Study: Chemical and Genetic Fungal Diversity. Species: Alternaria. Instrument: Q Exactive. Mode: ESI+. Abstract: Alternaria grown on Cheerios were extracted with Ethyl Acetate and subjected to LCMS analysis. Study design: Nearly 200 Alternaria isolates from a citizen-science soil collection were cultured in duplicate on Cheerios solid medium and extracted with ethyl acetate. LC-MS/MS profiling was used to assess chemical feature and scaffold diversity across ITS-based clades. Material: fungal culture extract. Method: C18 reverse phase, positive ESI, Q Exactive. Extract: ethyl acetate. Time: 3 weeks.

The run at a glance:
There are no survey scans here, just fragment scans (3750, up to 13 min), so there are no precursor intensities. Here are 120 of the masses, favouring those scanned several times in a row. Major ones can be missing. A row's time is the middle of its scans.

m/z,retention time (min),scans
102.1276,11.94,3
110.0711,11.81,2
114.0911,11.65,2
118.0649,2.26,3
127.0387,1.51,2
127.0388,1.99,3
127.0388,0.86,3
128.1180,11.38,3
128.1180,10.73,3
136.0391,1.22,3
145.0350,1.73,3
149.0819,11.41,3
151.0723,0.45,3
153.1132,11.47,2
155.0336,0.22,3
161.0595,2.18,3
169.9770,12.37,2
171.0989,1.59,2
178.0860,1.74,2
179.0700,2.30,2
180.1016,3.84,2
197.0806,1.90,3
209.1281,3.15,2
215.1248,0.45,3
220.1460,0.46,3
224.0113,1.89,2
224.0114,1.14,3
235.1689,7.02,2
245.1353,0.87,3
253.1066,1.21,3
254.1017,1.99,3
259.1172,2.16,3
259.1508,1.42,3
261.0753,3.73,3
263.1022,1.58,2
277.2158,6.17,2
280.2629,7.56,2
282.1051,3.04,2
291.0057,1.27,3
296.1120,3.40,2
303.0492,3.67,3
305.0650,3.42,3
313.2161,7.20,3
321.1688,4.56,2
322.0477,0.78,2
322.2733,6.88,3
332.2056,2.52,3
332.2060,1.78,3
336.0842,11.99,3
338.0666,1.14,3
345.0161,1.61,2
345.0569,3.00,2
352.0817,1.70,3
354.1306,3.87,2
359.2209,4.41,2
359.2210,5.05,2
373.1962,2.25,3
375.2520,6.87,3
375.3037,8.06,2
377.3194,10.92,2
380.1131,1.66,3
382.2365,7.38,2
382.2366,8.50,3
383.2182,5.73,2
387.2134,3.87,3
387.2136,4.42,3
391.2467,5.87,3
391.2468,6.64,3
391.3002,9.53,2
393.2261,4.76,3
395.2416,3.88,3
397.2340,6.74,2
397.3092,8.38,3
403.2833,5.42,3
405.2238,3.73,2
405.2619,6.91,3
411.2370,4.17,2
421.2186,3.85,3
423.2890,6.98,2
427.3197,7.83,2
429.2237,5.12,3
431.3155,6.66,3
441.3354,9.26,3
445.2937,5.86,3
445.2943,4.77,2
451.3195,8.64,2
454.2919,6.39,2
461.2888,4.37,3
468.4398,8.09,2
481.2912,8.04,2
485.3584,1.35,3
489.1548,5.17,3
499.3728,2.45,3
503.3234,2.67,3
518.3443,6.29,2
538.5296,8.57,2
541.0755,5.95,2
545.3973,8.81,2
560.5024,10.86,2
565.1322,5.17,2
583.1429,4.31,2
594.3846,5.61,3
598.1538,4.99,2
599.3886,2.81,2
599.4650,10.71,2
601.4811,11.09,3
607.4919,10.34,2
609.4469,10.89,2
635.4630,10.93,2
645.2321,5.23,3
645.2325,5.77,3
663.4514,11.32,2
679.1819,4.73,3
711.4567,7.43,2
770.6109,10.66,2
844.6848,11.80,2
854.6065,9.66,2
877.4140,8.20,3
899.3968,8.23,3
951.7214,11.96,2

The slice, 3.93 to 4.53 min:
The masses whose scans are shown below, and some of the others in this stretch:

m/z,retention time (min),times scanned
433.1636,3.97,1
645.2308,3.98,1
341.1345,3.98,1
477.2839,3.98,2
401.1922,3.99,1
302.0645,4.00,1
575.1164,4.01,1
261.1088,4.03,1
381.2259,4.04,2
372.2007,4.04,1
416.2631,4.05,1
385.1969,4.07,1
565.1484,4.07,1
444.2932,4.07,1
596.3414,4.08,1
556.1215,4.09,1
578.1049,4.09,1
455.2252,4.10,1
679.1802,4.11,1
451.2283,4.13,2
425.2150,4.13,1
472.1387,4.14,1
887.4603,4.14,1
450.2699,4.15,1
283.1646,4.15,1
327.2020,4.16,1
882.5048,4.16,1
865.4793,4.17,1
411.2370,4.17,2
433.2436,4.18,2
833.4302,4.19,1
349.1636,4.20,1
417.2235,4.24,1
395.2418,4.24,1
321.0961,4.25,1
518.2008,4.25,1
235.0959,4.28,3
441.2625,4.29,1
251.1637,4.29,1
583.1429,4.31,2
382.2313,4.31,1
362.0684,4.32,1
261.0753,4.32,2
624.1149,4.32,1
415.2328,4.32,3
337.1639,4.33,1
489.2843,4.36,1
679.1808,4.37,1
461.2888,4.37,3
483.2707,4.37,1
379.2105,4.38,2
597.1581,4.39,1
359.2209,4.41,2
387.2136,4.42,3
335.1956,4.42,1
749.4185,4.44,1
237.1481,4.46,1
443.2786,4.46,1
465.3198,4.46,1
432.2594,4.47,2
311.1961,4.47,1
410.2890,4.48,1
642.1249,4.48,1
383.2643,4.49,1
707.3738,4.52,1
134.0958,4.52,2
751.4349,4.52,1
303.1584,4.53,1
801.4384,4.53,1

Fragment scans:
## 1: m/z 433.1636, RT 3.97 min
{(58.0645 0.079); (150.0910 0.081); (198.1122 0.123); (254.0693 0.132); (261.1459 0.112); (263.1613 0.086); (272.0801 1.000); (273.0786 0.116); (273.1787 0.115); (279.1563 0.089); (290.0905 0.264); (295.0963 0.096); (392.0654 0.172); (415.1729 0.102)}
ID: Small ions: 150.0910 C9H12NO+, 58.0645 C3H8N+.

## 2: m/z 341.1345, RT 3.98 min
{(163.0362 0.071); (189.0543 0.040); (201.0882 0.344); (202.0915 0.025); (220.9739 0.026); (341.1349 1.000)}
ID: Likely formula C18H22O5 ([M+Na]+, ion C18H22NaO5+). This ion alone may not settle the call.
Fragment ions: 163.0362 C7H8NaO3+ (loss of C11H14O2); 189.0543 C11H9O3+ (loss of C7H13NaO2); 201.0882 C11H14NaO2+ (loss of C7H8O3); 341.1349 C18H22NaO5+ (precursor)

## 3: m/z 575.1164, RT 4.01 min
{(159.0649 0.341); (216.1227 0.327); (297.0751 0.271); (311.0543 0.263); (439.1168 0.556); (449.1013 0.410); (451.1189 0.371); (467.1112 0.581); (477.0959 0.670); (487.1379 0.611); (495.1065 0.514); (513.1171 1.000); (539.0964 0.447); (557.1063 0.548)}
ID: Likely formula C30H22O12 ([M+H]+, ion C30H23O12+).
Fragment ions: 159.0649 C7H11O4+; 297.0751 C17H13O5+; 311.0543 C17H11O6+; 439.1168 C27H19O6+ (loss of C3H4O6); 449.1013 C28H17O6+ (loss of C2H6O6); 467.1112 C28H19O7+ (loss of C2H4O5); 477.0959 C29H17O7+; 487.1379 C28H23O8+ (loss of C2O4); 495.1065 C29H19O8+ (loss of CH4O4); 513.1171 C29H21O9+ (loss of CH2O3); 539.0964 C30H19O10+ (loss of 2 H2O); 557.1063 C30H21O11+ (loss of H2O)

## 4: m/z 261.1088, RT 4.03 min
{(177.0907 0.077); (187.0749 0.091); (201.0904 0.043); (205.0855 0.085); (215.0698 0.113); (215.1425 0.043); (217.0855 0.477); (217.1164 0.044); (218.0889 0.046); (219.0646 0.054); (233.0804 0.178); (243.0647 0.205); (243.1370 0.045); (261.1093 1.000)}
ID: Likely calcium adduct ion: CaC7H22N2O4Na+.

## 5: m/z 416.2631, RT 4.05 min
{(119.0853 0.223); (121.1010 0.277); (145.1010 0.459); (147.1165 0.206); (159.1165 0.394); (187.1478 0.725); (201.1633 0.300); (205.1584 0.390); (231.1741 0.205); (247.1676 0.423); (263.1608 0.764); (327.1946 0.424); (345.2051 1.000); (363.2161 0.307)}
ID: Likely formula C21H34O7 ([M+NH4]+, ion C21H38NO7+).
Fragment ions: 119.0853 C9H11+; 145.1010 C11H13+; 147.1165 C11H15+; 159.1165 C12H15+; 187.1478 C14H19+; 201.1633 C15H21+; 205.1584 C14H21O+; 327.1946 C21H27O3+; 345.2051 C21H29O4+; 363.2161 C21H31O5+ (loss of 2 H2O + NH3)

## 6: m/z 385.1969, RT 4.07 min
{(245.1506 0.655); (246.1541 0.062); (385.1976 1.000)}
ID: Likely formula C21H30O5 ([M+Na]+, ion C21H30NaO5+).
Fragment ions: 245.1506 C14H22NaO2+ (loss of C7H8O3); 385.1976 C21H30NaO5+ (precursor)
Chance of each structure for C21H30O5 [M+Na]+: Talarolutin A, CC1CC(=O)C2=C(O1)OC1(C)CCC3C(C)(C)C(O)CC(=O)C3(C)C1C2 9%; CC1CC(=O)C2=C(O1)OC1(C)CCC3(O)C(C)(C)CCC(=O)C3(C)C1C2 6%; other 85%

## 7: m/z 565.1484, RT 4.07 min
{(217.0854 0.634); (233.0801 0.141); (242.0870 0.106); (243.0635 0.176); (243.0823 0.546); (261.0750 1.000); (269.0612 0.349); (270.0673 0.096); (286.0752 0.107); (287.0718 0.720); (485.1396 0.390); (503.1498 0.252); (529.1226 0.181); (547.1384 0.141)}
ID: Ion C24H19F2N10O5+; neutral C24H18F2N10O5, RDBE 20; structure open.
Fragment ions: 242.0870 C8H12N5O4+; 485.1396 C23H15F2N10O+ (loss of CH4O4); 503.1498 C23H17F2N10O2+ (loss of CH2O3); 529.1226 C24H16FN9O5+•; 547.1384 C24H17F2N10O4+ (loss of H2O)

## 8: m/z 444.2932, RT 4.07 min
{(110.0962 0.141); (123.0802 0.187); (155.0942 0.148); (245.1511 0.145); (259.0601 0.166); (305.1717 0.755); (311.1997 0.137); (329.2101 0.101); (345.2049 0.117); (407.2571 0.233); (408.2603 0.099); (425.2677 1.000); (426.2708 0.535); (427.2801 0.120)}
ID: Small ions: 123.0802 C8H11O+, 110.0962 C7H12N+.

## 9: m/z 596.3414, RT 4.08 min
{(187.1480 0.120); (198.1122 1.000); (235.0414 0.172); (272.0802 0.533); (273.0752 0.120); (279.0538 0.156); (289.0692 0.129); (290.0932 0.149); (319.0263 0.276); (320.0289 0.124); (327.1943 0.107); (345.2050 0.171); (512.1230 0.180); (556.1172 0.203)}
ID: Unassigned.

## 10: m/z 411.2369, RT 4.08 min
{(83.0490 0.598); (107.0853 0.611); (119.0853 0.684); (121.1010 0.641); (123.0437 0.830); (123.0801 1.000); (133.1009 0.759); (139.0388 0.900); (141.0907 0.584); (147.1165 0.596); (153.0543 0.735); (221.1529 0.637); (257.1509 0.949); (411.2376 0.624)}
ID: Likely formula C22H34O7 ([M+H]+, ion C22H35O7+).
Fragment ions: 83.0490 C5H7O+; 107.0853 C8H11+; 119.0853 C9H11+; 123.0437 C7H7O2+; 123.0801 C8H11O+; 133.1009 C10H13+; 139.0388 C7H7O3+; 141.0907 C8H13O2+; 147.1165 C11H15+; 153.0543 C8H9O3+; 221.1529 C14H21O2+ (loss of C8H14O5); 411.2376 C22H35O7+ (precursor)

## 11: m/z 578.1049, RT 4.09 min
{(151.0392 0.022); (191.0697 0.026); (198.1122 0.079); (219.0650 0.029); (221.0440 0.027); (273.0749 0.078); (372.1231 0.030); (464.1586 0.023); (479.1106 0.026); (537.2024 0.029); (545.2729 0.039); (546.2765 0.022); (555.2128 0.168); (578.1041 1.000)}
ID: Ion formula C30H21NNaO10+; adduct and structure open. This ion alone may not settle the call.

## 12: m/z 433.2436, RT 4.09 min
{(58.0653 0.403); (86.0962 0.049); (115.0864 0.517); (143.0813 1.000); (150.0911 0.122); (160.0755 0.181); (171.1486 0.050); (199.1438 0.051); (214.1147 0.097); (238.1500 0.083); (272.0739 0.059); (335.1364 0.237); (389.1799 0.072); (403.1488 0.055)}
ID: Tentatively CC(C)CC1NC(=O)C(C)N(C)C(=O)CNC(=O)C(C(O)c2ccccc2)N(C)C1=O or a related isomer (C22H32N4O5, [M+H]+). Class: Carboxylic acids and derivatives.
Fragment ions: 58.0653 C3H8N+; 86.0962 C5H12N+; 115.0864 C5H11N2O+; 143.0813 C6H11N2O2+; 150.0911 C9H12NO+; 160.0755 C10H10NO+; 171.1486 C9H19N2O+; 199.1438 C10H19N2O2+; 389.1799 C19H25N4O5+ (loss of C3H8)
Chance of each structure for C22H32N4O5 [M+H]+: CC(C)CC1NC(=O)C(C)N(C)C(=O)CNC(=O)C(C(O)c2ccccc2)N(C)C1=O 41%; CC(C)CC1NC(=O)CNC(=O)C(C)N(C)C(=O)C(C(O)c2ccccc2)N(C)C1=O 5%; other 54%

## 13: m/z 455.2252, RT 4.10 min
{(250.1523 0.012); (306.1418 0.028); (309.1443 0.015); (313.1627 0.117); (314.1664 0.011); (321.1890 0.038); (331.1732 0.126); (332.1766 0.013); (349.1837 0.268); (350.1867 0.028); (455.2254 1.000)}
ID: Elutes with scan 12, and together they fit one molecule, C22H32N4O5, as [M+H]+ there and [M+Na]+ here. Tentatively CC(C)CC1NC(=O)C(C)N(C)C(=O)CNC(=O)C(C(O)c2ccccc2)N(C)C1=O or a related isomer (C22H32N4O5, [M+Na]+).
Fragment ions: 250.1523 C11H21N3NaO2+; 306.1418 C13H21N3NaO4+ (loss of C9H11NO); 309.1443 C15H21N2O5+ (loss of C7H11N2Na); 313.1627 C15H22N4NaO2+ (loss of C7H10O3); 321.1890 C14H26N4NaO3+ (loss of C8H6O2); 331.1732 C15H24N4NaO3+ (loss of C7H8O2); 349.1837 C15H26N4NaO4+ (loss of C7H6O); 455.2254 C22H32N4NaO5+ (precursor)

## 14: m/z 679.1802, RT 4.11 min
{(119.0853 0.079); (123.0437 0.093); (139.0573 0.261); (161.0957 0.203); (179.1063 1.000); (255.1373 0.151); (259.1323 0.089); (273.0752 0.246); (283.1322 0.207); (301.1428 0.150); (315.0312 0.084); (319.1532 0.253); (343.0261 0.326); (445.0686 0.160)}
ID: Small ions: 123.0437 C7H7O2+, 119.0853 C9H11+.

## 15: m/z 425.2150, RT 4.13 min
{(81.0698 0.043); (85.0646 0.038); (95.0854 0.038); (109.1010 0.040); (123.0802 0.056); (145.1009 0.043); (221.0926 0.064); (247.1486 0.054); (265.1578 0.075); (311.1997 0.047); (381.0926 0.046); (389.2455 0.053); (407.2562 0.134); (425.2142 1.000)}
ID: Small ions: 145.1009 C11H13+, 123.0802 C8H11O+, 109.1010 C8H13+, 95.0854 C7H11+, 85.0646 C5H9O+, 81.0698 C6H9+.

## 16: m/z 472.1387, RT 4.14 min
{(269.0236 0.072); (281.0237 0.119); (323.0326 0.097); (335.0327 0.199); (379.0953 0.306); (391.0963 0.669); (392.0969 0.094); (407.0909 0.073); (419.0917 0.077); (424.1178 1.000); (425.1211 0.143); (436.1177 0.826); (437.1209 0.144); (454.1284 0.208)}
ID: Neutral losses: H2O to 454.1284, 2 H2O to 436.1177.

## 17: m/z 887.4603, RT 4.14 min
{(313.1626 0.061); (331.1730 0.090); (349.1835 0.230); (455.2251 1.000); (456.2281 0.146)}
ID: Elutes with scan 12, and together they fit one molecule, C22H32N4O5, as [M+H]+ there and [2M+Na]+ here. Tentatively CC(C)CC1NC(=O)C(C)N(C)C(=O)CNC(=O)C(C(O)c2ccccc2)N(C)C1=O or a related isomer (C22H32N4O5, [2M+Na]+). This ion alone may not settle the call.

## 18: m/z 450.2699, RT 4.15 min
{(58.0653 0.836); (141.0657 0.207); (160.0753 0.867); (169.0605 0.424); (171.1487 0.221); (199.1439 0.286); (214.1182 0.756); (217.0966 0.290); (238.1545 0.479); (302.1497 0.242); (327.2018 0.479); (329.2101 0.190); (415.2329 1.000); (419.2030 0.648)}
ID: Elutes with scan 12, and the two masses fit one molecule, C22H32N4O5, as [M+H]+ there and [M+NH4]+ here. Tentatively CC(C)CC1NC(=O)C(C)N(C)C(=O)CNC(=O)C(C(O)c2ccccc2)N(C)C1=O or a related isomer (C22H32N4O5, [M+NH4]+). Class: Carboxylic acids and derivatives.
Fragment ions: 58.0653 C3H8N+; 141.0657 C6H9N2O2+; 160.0753 C10H10NO+; 169.0605 C7H9N2O3+; 171.1487 C9H19N2O+; 199.1439 C10H19N2O2+; 214.1182 C9H16N3O3+; 217.0966 C12H13N2O2+; 238.1545 C12H20N3O2+; 302.1497 C16H20N3O3+ (loss of C6H16N2O2); 327.2018 C15H27N4O4+ (loss of C7H9NO); 415.2329 C22H31N4O4+ (loss of H2O + NH3)
Chance of each structure for C22H32N4O5 [M+NH4]+: CC(C)CC1NC(=O)C(C)N(C)C(=O)CNC(=O)C(C(O)c2ccccc2)N(C)C1=O 35%; other 65%

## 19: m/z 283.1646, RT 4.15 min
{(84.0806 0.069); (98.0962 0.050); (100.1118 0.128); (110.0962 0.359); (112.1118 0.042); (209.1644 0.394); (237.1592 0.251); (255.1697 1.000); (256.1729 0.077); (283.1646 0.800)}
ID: Likely formula C14H22N2O4 ([M+H]+, ion C14H23N2O4+).
Fragment ions: 84.0806 C5H10N+ (loss of C9H13NO4); 98.0962 C6H12N+ (loss of C8H11NO4); 100.1118 C6H14N+ (loss of C8H9NO4); 110.0962 C7H12N+ (loss of C7H11NO4); 112.1118 C7H14N+ (loss of C7H9NO4); 209.1644 C12H21N2O+ (loss of C2H2O3); 237.1592 C13H21N2O2+ (loss of CH2O2); 255.1697 C13H23N2O3+ (loss of CO); 283.1646 C14H23N2O4+ (precursor)

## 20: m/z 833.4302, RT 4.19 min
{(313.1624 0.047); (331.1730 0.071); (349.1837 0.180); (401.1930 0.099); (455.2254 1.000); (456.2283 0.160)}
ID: Tentative composition C42H66NaO15+.
Fragment ions: 313.1624 C14H26NaO6+; 331.1730 C14H28NaO7+; 349.1837 C14H30NaO8+; 401.1930 C21H30NaO6+

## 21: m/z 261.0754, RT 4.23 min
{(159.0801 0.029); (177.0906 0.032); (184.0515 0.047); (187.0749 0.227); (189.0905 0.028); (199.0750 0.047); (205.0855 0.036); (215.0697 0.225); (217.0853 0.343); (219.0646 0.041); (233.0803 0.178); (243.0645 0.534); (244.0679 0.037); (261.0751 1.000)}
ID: Ion formula C14H13O5+; adduct and structure open.
Fragment ions: 159.0801 C11H11O+ (loss of C3H2O4); 177.0906 C11H13O2+ (loss of C3O3); 187.0749 C12H11O2+ (loss of C2H2O3); 189.0905 C12H13O2+ (loss of C2O3); 199.0750 C13H11O2+ (loss of CH2O3); 205.0855 C12H13O3+ (loss of C2O2); 215.0697 C13H11O3+ (loss of CH2O2); 217.0853 C13H13O3+ (loss of CO2); 219.0646 C12H11O4+ (loss of C2H2O); 233.0803 C13H13O4+ (loss of CO); 243.0645 C14H11O4+ (loss of H2O); 261.0751 C14H13O5+ (precursor)

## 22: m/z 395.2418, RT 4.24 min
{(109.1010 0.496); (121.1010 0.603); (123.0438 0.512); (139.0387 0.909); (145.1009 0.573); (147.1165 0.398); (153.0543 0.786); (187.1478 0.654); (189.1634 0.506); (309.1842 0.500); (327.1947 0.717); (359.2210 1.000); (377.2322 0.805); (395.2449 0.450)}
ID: Ion formula C22H35O6+; adduct and structure open.
Fragment ions: 109.1010 C8H13+; 123.0438 C7H7O2+; 139.0387 C7H7O3+; 145.1009 C11H13+; 147.1165 C11H15+; 153.0543 C8H9O3+; 187.1478 C14H19+; 189.1634 C14H21+; 309.1842 C21H25O2+; 327.1947 C21H27O3+; 359.2210 C22H31O4+ (loss of 2 H2O); 377.2322 C22H33O5+ (loss of H2O); 395.2449 C22H35O6+ (precursor)

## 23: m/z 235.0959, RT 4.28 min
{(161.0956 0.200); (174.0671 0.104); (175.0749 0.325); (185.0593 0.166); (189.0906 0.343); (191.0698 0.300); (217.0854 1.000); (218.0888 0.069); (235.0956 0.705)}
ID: Likely formula C13H14O4 ([M+H]+, ion C13H15O4+).
Fragment ions: 161.0956 C11H13O+ (loss of C2H2O3); 174.0671 C11H10O2+•; 175.0749 C11H11O2+ (loss of C2H4O2); 185.0593 C12H9O2+; 189.0906 C12H13O2+ (loss of CH2O2); 191.0698 C11H11O3+ (loss of C2H4O); 217.0854 C13H13O3+ (loss of H2O); 235.0956 C13H15O4+ (precursor)

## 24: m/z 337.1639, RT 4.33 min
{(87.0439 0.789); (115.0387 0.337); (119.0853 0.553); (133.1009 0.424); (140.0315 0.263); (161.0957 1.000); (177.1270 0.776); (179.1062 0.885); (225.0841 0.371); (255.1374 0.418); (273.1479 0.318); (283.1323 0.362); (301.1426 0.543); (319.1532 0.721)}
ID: Ion formula C18H25O6+; adduct and structure open.
Fragment ions: 87.0439 C4H7O2+; 115.0387 C5H7O3+; 119.0853 C9H11+; 133.1009 C10H13+; 161.0957 C11H13O+ (loss of C7H12O5); 177.1270 C12H17O+ (loss of C6H8O5); 179.1062 C11H15O2+ (loss of C7H10O4); 255.1374 C17H19O2+; 273.1479 C17H21O3+ (loss of CH2O2 + H2O); 283.1323 C18H19O3+ (loss of 3 H2O); 301.1426 C18H21O4+ (loss of 2 H2O); 319.1532 C18H23O5+ (loss of H2O)

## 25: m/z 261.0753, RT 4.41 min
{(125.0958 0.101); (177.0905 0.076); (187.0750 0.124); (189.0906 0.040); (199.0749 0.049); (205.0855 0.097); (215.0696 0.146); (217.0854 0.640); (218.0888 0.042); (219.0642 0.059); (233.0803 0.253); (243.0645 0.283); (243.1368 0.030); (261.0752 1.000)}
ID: Ion formula C14H13O5+; adduct and structure open.
Fragment ions: 177.0905 C11H13O2+ (loss of C3O3); 187.0750 C12H11O2+ (loss of C2H2O3); 189.0906 C12H13O2+ (loss of C2O3); 199.0749 C13H11O2+ (loss of CH2O3); 205.0855 C12H13O3+ (loss of C2O2); 215.0696 C13H11O3+ (loss of CH2O2); 217.0854 C13H13O3+ (loss of CO2); 219.0642 C12H11O4+ (loss of C2H2O); 233.0803 C13H13O4+ (loss of CO); 243.0645 C14H11O4+ (loss of H2O); 261.0752 C14H13O5+ (precursor)

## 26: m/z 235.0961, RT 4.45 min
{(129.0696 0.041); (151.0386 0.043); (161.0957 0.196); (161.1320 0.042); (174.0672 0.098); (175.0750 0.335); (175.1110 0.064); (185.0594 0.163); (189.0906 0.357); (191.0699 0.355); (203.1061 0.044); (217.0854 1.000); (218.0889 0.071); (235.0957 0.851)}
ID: Likely formula C13H14O4 ([M+H]+, ion C13H15O4+).
Fragment ions: 129.0696 C10H9+ (loss of C3H6O4); 151.0386 C8H7O3+ (loss of C5H8O); 161.0957 C11H13O+ (loss of C2H2O3); 175.0750 C11H11O2+ (loss of C2H4O2); 185.0594 C12H9O2+; 189.0906 C12H13O2+ (loss of CH2O2); 191.0699 C11H11O3+ (loss of C2H4O); 217.0854 C13H13O3+ (loss of H2O); 235.0957 C13H15O4+ (precursor)

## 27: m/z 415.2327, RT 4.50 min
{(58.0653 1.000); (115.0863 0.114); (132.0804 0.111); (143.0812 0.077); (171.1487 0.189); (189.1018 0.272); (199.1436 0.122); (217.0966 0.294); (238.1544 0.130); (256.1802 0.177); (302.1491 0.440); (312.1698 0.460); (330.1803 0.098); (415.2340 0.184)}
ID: [M+H]+, C22H30N4O4, CC(C)CC1NC(=O)C(C)N(C)C(=O)CNC(=O)C(=Cc2ccccc2)N(C)C1=O, Tentoxin [level 2] Stereochemistry is not determined.
Fragment ions: 58.0653 C3H8N+; 115.0863 C5H11N2O+; 132.0804 C9H10N+; 143.0812 C6H11N2O2+; 171.1487 C9H19N2O+; 189.1018 C11H13N2O+; 199.1436 C10H19N2O2+; 217.0966 C12H13N2O2+ (loss of C10H18N2O2); 238.1544 C12H20N3O2+ (loss of C10H11NO2); 256.1802 C16H22N3+ (loss of C6H9NO4); 302.1491 C16H20N3O3+ (loss of C6H11NO); 312.1698 C18H22N3O2+ (loss of C4H9NO2); 330.1803 C18H24N3O3+ (loss of C4H7NO); 415.2340 C22H31N4O4+ (precursor)

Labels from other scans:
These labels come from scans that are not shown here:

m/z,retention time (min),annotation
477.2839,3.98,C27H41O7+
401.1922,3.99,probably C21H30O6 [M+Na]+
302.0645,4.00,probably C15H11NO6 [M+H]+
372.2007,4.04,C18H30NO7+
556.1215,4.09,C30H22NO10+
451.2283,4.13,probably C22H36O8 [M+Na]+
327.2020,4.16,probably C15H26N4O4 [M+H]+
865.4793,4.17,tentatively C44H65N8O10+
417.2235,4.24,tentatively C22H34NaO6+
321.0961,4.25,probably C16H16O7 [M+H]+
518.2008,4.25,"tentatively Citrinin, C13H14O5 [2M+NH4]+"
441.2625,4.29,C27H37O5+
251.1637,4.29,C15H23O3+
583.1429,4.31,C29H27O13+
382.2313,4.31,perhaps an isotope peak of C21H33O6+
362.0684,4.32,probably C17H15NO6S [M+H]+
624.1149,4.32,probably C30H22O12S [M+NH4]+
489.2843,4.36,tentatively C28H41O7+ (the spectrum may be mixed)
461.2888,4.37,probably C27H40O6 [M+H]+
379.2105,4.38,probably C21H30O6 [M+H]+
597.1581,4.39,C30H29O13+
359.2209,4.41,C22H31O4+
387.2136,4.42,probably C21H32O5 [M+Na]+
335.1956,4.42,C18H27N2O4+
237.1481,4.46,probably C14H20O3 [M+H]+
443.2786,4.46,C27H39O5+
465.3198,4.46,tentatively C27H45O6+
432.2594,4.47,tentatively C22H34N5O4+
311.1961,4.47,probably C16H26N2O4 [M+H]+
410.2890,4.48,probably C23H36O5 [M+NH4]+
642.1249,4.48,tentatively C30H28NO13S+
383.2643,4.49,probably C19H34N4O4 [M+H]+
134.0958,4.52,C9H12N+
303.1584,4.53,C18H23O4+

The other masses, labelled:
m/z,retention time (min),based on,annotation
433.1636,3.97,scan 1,unknown
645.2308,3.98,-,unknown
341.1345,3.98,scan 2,probably C18H22O5 [M+Na]+
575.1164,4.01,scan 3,probably C30H22O12 [M+H]+
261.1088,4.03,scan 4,probably a calcium adduct ion
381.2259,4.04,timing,probably [M+H-H2O]+ of the molecule that gives 416.2631 (C21H34O7)
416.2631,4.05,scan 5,probably C21H34O7 [M+NH4]+
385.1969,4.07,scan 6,probably C21H30O5 [M+Na]+
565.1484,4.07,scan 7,C24H19F2N10O5+
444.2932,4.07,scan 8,unknown
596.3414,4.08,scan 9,unknown
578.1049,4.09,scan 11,probably C30H21NNaO10+
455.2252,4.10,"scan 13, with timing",probably [M+Na]+ of the molecule that gives 433.2436 (C22H32N4O5)
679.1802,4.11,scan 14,unknown
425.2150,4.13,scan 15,unknown
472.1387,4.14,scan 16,unknown
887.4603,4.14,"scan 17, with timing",probably [2M+Na]+ of the molecule that gives 433.2436 (C22H32N4O5)
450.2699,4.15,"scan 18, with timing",probably [M+NH4]+ of the molecule that gives 433.2436 (C22H32N4O5)
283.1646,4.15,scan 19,probably C14H22N2O4 [M+H]+
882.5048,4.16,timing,probably [2M+NH4]+ of the molecule that gives 433.2436 (C22H32N4O5)
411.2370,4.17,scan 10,probably C22H34O7 [M+H]+
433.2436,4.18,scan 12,"tentatively CC(C)CC1NC(=O)C(C)N(C)C(=O)CNC(=O)C(C(O)c2ccccc2)N(C)C1=O or an isomer, C22H32N4O5 [M+H]+"
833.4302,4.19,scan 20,tentatively C42H66NaO15+
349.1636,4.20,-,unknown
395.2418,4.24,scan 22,C22H35O6+
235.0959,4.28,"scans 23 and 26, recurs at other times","probably C13H14O4 [M+H]+ (perhaps background, or a peak's tail)"
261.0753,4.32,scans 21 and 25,C14H13O5+
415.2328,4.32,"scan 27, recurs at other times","putatively Tentoxin or an isomer, C22H30N4O4 [M+H]+ (perhaps background, or a peak's tail)"
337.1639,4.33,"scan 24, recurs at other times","C18H25O6+ (perhaps background, or a peak's tail)"
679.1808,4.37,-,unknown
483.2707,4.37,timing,probably [M+Na]+ of the molecule that gives 461.2888 (C27H40O6)
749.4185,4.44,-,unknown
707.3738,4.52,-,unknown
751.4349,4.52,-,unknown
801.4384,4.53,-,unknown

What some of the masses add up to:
- At 4.05 min, 2 masses probably come from one molecule, C21H34O7: 416.2631 [M+NH4]+ and 381.2259 [M+H-H2O]+.
- At 4.18 min, 5 masses probably come from one molecule, tentatively CC(C)CC1NC(=O)C(C)N(C)C(=O)CNC(=O)C(C(O)c2ccccc2)N(C)C1=O or an isomer (C22H32N4O5): 433.2436 [M+H]+, 455.2252 [M+Na]+, 450.2699 [M+NH4]+, 887.4603 [2M+Na]+ and 882.5048 [2M+NH4]+.
- At 4.37 min, 2 masses probably come from one molecule, C27H40O6: 461.2888 [M+H]+ and 483.2707 [M+Na]+.